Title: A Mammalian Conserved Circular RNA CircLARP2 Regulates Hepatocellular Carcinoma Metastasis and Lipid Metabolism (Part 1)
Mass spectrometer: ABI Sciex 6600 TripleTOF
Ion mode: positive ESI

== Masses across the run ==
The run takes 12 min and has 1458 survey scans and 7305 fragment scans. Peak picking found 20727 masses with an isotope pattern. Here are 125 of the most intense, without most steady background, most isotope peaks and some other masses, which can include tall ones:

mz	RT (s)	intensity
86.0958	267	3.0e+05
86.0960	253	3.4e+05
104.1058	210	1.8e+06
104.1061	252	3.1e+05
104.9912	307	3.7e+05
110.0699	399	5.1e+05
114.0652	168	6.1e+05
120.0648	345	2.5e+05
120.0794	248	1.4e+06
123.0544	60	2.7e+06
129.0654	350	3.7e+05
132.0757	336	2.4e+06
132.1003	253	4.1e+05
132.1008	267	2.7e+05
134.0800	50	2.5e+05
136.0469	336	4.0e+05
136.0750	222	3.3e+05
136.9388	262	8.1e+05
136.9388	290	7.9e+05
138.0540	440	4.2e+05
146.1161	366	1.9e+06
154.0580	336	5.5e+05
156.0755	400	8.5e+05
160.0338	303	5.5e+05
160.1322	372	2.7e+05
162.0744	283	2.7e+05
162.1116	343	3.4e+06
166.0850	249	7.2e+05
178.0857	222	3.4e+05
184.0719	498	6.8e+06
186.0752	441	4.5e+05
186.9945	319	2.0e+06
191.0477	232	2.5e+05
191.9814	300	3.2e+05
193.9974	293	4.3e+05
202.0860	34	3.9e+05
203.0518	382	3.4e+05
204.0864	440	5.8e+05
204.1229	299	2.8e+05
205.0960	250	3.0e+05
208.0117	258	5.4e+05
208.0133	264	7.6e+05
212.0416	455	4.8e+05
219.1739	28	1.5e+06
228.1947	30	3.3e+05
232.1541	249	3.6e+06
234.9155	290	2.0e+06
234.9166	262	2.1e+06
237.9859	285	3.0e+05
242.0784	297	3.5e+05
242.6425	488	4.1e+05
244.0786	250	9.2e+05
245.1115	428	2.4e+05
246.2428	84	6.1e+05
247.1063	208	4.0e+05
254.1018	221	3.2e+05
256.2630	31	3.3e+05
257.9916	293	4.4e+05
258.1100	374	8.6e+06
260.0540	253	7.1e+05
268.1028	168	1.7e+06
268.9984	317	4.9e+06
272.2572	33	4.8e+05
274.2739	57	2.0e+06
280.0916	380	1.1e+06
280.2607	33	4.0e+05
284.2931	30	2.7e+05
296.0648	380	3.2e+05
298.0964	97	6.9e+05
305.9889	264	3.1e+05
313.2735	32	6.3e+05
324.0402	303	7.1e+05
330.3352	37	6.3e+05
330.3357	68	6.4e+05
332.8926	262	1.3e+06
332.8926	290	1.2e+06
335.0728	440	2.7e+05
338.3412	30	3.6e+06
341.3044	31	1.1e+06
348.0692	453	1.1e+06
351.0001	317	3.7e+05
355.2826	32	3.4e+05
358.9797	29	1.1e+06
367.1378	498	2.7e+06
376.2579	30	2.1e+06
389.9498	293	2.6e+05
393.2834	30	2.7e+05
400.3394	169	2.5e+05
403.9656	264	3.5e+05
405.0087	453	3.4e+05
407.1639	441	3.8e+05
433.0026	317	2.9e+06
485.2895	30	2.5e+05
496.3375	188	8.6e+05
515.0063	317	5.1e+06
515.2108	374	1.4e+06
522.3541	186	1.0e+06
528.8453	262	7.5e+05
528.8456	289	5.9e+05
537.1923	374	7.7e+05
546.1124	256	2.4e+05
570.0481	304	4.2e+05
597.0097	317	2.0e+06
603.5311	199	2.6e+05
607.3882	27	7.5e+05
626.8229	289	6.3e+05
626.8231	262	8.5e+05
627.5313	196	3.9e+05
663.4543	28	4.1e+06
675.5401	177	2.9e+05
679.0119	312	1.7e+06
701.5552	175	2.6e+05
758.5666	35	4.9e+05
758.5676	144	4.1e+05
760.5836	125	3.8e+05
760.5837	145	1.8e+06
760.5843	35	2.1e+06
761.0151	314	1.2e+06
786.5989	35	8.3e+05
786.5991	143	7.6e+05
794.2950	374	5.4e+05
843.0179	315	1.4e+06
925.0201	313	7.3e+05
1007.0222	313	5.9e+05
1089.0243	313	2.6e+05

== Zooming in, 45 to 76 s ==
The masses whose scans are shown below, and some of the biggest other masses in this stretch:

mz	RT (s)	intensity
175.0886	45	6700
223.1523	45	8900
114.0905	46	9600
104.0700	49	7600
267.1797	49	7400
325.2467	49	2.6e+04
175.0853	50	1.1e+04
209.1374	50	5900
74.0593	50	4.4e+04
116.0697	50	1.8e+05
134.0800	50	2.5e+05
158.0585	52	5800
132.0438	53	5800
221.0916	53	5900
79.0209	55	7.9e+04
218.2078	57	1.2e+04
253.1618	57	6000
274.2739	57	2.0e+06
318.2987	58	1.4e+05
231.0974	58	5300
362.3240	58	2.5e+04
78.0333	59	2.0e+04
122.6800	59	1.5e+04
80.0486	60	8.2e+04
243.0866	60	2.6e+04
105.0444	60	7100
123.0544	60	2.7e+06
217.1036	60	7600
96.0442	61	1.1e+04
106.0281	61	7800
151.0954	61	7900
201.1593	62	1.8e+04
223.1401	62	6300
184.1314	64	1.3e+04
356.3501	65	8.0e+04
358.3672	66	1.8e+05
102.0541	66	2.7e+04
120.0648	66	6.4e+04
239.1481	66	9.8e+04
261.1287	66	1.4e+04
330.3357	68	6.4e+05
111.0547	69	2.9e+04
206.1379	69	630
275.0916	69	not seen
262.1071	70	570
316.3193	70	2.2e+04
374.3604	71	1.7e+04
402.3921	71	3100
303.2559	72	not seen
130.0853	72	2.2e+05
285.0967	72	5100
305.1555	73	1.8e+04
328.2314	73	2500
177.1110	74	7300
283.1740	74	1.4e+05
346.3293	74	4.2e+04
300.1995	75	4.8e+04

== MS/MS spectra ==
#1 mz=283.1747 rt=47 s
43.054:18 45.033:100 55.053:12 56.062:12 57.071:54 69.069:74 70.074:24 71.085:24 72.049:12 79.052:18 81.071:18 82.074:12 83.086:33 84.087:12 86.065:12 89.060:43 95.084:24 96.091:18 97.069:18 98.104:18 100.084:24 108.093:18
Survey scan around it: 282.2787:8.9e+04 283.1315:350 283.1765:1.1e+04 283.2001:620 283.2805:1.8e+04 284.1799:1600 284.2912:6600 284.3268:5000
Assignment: [M+H]+ of C12H26O7; best candidate, uncertain: Hexaethylene glycol, OCCOCCOCCOCCOCCOCCO. This scan alone may not settle the call. Estimated probability 0.68. The spectrum may be mixed.
Structure candidates for C12H26O7 [M+H]+, most likely first:
- Hexaethylene glycol, OCCOCCOCCOCCOCCOCCO: 0.68
- not listed: 0.32

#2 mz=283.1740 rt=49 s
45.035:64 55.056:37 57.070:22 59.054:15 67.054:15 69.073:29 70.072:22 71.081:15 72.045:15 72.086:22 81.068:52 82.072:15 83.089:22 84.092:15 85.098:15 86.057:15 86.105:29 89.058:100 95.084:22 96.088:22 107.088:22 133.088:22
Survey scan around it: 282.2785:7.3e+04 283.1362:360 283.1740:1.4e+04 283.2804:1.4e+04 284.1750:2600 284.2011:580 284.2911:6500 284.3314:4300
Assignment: Ion formula C12H27O7+; adduct and structure open. This scan alone may not settle the call. Some main peaks are unassigned, so the spectrum may be mixed. The spectrum may be mixed.

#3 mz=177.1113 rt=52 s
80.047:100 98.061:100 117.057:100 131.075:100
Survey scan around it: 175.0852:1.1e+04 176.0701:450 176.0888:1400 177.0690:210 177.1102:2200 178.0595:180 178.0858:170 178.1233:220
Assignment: Ion formula probably C8H17O4+. May be an in-source fragment. Some main peaks are unassigned, so the spectrum may be mixed.

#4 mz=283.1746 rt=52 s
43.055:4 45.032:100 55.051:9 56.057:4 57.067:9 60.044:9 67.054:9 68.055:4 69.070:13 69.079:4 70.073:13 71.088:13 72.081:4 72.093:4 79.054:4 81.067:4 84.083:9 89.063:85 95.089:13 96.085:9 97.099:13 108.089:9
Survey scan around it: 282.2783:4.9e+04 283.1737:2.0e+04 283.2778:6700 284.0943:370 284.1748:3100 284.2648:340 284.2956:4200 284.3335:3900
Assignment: Ion formula C12H27O7+; adduct and structure open. This scan alone may not settle the call. Some main peaks are unassigned, so the spectrum may be mixed.

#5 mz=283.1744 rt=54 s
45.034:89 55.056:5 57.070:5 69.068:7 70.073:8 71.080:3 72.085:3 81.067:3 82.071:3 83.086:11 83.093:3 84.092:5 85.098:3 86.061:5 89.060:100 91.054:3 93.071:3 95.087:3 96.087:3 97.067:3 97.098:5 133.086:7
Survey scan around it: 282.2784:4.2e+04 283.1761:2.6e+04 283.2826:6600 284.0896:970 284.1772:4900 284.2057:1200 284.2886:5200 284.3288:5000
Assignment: [M+H]+ of C12H26O7; best candidate, uncertain: Hexaethylene glycol, OCCOCCOCCOCCOCCOCCO. Estimated probability 0.69. Likely class: Organooxygen compounds.
Structure candidates for C12H26O7 [M+H]+, most likely first:
- Hexaethylene glycol, OCCOCCOCCOCCOCCOCCO: 0.69
- not listed: 0.31

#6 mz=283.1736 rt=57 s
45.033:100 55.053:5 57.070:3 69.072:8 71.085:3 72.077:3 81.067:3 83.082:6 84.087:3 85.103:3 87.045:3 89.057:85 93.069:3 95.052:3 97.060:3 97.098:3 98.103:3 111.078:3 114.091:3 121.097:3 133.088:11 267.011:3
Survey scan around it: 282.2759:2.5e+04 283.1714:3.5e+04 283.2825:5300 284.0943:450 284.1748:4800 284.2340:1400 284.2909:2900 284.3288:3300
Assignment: [M+H]+ of C12H26O7; best candidate, uncertain: Hexaethylene glycol, OCCOCCOCCOCCOCCOCCO. Estimated probability 0.68. Likely class: Organooxygen compounds. This scan alone may not settle the call.
Structure candidates for C12H26O7 [M+H]+, most likely first:
- Hexaethylene glycol, OCCOCCOCCOCCOCCOCCO: 0.68
- not listed: 0.32

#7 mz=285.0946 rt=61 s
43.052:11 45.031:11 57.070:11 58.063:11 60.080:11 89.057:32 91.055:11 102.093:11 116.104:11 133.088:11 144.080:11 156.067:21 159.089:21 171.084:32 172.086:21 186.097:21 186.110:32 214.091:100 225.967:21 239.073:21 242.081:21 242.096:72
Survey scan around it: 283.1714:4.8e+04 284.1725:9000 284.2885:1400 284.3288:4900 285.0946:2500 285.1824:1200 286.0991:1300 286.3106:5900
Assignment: Fragments with one fitting formula: 102.093 C5H12NO+, 91.055 C7H7+, 60.080 C3H10N+, 57.070 C4H9+. The spectrum may be mixed.

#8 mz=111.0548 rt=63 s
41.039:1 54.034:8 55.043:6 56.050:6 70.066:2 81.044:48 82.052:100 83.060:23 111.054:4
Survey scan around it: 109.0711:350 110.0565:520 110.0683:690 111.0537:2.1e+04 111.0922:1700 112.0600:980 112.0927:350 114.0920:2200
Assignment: C5H7N2O+; most likely C5H6N2O as [M+H]+. No structure assigned. Estimated probability 1.00. Likely class: Azoles.
Structure candidates for C5H6N2O [M+H]+, most likely first:
- Imidazole-4-acetaldehyde, O=CCc1c[nH]cn1: 0.56
- not listed: 0.44

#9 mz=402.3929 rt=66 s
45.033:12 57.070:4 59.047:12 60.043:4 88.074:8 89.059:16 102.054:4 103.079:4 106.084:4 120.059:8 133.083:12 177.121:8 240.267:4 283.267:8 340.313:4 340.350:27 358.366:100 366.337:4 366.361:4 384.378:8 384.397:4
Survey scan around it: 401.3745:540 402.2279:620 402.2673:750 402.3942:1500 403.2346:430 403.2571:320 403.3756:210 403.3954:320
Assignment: Fragments with one fitting formula: 89.059 C4H9O2+, 45.033 C2H5O+. Possible markers: 89.059 (polyethylene glycol unit).

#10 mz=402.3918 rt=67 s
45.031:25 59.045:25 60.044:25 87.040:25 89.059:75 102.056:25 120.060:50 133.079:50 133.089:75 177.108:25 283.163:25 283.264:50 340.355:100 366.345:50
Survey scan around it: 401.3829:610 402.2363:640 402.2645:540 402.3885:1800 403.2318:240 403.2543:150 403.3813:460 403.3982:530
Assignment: Fragments with one fitting formula: 102.056 C4H8NO2+, 89.059 C4H9O2+, 60.044 C2H6NO+. Possible markers: 89.059 (polyethylene glycol unit).

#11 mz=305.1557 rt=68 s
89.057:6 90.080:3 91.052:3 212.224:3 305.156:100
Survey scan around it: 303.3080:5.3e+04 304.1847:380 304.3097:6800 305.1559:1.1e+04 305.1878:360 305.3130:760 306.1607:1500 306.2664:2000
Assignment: This mass peaks at the same time as that of scan 1, and together they fit one molecule, C12H26O7, as [M+H]+ there and [M+Na]+ here. The ion is then C12H26NaO7+.

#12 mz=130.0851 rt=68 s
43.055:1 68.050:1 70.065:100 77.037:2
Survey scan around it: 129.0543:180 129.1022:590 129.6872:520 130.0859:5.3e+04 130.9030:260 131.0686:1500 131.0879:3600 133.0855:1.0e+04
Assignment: Precursor loses C2H4O2 to 70.065. Ion formula probably C6H12NO2+. Estimated probability 0.88.
Structure candidates for C6H11NO2 [M+H]+, most likely first:
- O=C(O)CC1CCCN1: 0.09
- Methyl D-prolinate, COC(=O)C1CCCN1: 0.06
- not listed: 0.85

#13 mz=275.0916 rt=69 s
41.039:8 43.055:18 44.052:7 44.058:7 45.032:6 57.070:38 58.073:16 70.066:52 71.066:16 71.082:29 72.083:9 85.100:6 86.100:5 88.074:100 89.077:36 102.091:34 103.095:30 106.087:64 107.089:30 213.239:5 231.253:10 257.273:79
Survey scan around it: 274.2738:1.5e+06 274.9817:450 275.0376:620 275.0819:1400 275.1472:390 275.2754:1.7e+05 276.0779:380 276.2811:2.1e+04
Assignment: Fragments with one fitting formula: 106.087 C4H12NO2+, 70.066 C4H8N+, 57.070 C4H9+, 43.055 C3H7+, 41.039 C3H5+. Possible markers: 70.066 (proline immonium).

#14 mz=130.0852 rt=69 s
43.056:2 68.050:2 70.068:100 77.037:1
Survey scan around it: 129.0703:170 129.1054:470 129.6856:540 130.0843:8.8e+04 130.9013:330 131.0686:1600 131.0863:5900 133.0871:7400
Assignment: Ion formula C6H12NO2+; adduct and structure open. This scan alone may not settle the call. Some main peaks are unassigned, so the spectrum may be mixed.

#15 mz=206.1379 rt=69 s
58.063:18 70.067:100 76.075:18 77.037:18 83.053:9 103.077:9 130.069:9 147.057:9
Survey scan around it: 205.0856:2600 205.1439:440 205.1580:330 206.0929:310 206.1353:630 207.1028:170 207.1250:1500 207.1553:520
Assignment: Ion formula probably C9H20NO4+. This scan alone may not settle the call. Some main peaks are unassigned, so the spectrum may be mixed.

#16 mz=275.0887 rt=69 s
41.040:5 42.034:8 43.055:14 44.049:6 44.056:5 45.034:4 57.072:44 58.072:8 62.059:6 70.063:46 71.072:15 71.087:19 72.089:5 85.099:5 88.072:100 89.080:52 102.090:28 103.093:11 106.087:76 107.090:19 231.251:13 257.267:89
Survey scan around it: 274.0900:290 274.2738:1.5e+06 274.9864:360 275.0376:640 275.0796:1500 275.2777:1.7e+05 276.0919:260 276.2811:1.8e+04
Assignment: Fragments with one fitting formula: 106.087 C4H12NO2+, 62.059 C2H8NO+, 44.049 C2H6N+, 43.055 C3H7+, 42.034 C2H4N+.

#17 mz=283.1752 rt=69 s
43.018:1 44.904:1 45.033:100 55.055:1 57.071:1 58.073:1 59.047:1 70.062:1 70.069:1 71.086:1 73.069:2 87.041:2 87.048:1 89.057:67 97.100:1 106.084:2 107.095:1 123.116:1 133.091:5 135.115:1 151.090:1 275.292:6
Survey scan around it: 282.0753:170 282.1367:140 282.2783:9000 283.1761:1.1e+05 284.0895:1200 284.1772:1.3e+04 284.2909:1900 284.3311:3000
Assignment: Likely Hexaethylene glycol, OCCOCCOCCOCCOCCOCCO (C12H26O7, [M+H]+). Another ion of the same compound would help confirm this. Estimated probability 0.80.

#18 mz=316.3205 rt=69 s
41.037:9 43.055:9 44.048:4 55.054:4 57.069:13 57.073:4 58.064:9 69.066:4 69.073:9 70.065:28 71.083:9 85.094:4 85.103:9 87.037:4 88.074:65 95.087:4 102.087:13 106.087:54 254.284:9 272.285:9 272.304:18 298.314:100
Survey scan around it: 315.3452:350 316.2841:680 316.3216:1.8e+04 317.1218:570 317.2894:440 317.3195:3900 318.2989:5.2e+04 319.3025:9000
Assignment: Fragments with one fitting formula: 106.087 C4H12NO2+, 70.065 C4H8N+, 57.069 C4H9+, 43.055 C3H7+, 41.037 C3H5+. Possible markers: 70.065 (proline immonium).

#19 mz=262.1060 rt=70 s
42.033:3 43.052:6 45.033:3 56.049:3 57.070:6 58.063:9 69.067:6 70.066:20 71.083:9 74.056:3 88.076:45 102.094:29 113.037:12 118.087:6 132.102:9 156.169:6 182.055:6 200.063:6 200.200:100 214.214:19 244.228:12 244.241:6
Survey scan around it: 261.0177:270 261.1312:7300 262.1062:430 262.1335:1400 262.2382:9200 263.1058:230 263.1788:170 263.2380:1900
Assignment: Fragments with one fitting formula: 118.087 C5H12NO2+, 88.076 C4H10NO+, 70.066 C4H8N+, 57.070 C4H9+. Possible markers: 70.066 (proline immonium). The spectrum may be mixed.

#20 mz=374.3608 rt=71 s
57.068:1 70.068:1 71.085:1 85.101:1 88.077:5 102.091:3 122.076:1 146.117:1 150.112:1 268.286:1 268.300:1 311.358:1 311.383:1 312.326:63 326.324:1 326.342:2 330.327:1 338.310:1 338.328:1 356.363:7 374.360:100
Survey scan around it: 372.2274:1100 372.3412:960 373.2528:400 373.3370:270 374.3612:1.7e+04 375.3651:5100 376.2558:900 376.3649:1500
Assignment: C22H48NO3+; most likely C22H47NO3 as [M+H]+. No structure assigned. Estimated probability 0.92.
Structure candidates for C22H47NO3 [M+H]+, most likely first:
- 2-[hexadecyl-[2-(2-hydroxyethoxy)ethyl]amino]ethanol, CCCCCCCCCCCCCCCCN(CCO)CCOCCO: 0.41
- not listed: 0.59

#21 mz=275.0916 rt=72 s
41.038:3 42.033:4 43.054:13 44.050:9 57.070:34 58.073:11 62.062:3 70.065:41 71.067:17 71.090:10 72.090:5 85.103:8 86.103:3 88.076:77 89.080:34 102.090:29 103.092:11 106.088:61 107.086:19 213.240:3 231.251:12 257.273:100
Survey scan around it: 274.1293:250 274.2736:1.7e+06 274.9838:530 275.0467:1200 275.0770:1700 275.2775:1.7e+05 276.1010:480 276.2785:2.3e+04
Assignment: Fragments with one fitting formula: 107.086 C8H11+, 88.076 C4H10NO+, 70.065 C4H8N+, 57.070 C4H9+, 43.054 C3H7+. Possible markers: 70.065 (proline immonium).

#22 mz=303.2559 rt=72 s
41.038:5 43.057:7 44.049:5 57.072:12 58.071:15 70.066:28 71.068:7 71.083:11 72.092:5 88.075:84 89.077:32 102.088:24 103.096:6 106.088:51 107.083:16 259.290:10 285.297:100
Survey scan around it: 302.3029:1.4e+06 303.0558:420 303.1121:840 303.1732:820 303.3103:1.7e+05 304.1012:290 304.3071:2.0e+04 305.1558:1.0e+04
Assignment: Fragments with one fitting formula: 88.075 C4H10NO+, 70.066 C4H8N+, 44.049 C2H6N+, 41.038 C3H5+. Possible markers: 70.066 (proline immonium).

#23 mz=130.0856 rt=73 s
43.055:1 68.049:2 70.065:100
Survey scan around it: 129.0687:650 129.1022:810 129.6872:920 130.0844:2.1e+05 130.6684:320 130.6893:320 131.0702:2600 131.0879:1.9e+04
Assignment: Precursor loses C2H4O2 to 70.065. Ion formula probably C6H12NO2+. Estimated probability 0.88.
Structure candidates for C6H11NO2 [M+H]+, most likely first:
- O=C(O)CC1CCCN1: 0.09
- Methyl D-prolinate, COC(=O)C1CCCN1: 0.06
- not listed: 0.85

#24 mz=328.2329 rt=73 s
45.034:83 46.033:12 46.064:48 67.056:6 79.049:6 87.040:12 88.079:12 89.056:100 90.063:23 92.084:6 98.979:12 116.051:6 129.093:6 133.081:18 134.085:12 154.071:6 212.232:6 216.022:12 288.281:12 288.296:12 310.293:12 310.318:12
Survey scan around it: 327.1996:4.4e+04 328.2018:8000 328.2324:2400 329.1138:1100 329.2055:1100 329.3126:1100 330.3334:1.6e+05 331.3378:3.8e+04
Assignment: Ion formula probably C14H34NO7+. This spectrum alone may not be enough to confirm it. Some main peaks are unassigned, so the spectrum may be mixed. The spectrum may be mixed.

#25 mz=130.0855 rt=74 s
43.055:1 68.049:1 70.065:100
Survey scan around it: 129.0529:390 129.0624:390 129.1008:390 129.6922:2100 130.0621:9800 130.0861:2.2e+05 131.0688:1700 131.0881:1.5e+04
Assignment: Precursor loses C2H4O2 to 70.065. Ion formula probably C6H12NO2+. Estimated probability 0.88.
Structure candidates for C6H11NO2 [M+H]+, most likely first:
- O=C(O)CC1CCCN1: 0.09
- Methyl D-prolinate, COC(=O)C1CCCN1: 0.06
- not listed: 0.85

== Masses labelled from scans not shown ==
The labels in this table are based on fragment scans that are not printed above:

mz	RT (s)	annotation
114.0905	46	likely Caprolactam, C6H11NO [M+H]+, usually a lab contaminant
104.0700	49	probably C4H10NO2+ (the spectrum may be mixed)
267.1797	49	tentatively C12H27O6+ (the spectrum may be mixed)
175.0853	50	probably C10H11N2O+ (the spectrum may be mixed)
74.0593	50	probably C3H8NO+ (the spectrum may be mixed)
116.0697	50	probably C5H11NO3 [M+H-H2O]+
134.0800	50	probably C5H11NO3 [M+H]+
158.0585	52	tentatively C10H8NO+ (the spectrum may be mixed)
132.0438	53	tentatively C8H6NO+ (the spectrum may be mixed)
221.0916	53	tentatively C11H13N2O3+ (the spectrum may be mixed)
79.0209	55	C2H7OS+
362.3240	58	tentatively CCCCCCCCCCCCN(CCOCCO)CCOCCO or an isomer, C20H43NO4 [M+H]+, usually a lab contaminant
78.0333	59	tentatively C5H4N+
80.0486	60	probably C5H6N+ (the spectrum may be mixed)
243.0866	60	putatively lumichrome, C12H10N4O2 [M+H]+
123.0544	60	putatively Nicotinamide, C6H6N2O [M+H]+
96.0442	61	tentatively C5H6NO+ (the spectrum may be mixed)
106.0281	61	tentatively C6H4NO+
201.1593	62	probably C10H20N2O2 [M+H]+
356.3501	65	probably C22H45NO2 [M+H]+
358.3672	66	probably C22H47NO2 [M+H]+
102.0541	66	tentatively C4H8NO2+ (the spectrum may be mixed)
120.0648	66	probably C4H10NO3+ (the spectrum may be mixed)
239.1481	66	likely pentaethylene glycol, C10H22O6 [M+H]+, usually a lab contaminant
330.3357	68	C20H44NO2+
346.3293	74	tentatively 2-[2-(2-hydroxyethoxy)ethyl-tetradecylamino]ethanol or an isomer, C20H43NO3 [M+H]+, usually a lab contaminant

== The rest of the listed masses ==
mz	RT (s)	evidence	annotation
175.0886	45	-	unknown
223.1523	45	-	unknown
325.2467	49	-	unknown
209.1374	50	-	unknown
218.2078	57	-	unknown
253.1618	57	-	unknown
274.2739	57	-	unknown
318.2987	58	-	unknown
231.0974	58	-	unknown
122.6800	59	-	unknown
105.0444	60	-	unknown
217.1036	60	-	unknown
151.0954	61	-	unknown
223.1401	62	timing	probably [M+Na]+ of the molecule that gives 201.1593 (C10H20N2O2)
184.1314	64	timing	probably [M+H-NH3]+ of the molecule that gives 201.1593 (C10H20N2O2)
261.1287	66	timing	probably [M+Na]+ of the molecule that gives 239.1481 (likely pentaethylene glycol), usually a lab contaminant
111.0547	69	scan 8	probably C5H6N2O [M+H]+
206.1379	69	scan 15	tentatively C9H20NO4+ (the spectrum may be mixed)
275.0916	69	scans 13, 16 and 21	unknown
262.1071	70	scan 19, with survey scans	probably an isotope peak of 260.1114
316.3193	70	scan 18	unknown
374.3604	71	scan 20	probably C22H47NO3 [M+H]+
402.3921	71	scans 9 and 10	unknown
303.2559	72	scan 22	unknown
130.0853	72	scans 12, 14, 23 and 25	tentatively C6H12NO2+
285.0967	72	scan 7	unknown
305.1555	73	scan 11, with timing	probably [M+Na]+ of the molecule that gives 283.1740 (likely Hexaethylene glycol), usually a lab contaminant
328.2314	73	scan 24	tentatively C14H34NO7+ (the spectrum may be mixed)
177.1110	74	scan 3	tentatively C8H17O4+ (the spectrum may be mixed)
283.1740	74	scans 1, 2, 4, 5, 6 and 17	likely Hexaethylene glycol, C12H26O7 [M+H]+, usually a lab contaminant
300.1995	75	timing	probably [M+NH4]+ of the molecule that gives 283.1740 (likely Hexaethylene glycol), usually a lab contaminant

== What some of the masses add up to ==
- At 62 s, 3 masses probably come from one molecule, C10H20N2O2: 201.1593 [M+H]+, 223.1401 [M+Na]+ and 184.1314 [M+H-NH3]+.
- At 66 s, 2 masses probably come from one molecule, likely pentaethylene glycol (C10H22O6), usually a lab contaminant: 239.1481 [M+H]+ and 261.1287 [M+Na]+.
- At 74 s, 3 masses probably come from one molecule, likely Hexaethylene glycol (C12H26O7), usually a lab contaminant: 283.1740 [M+H]+, 305.1555 [M+Na]+ and 300.1995 [M+NH4]+.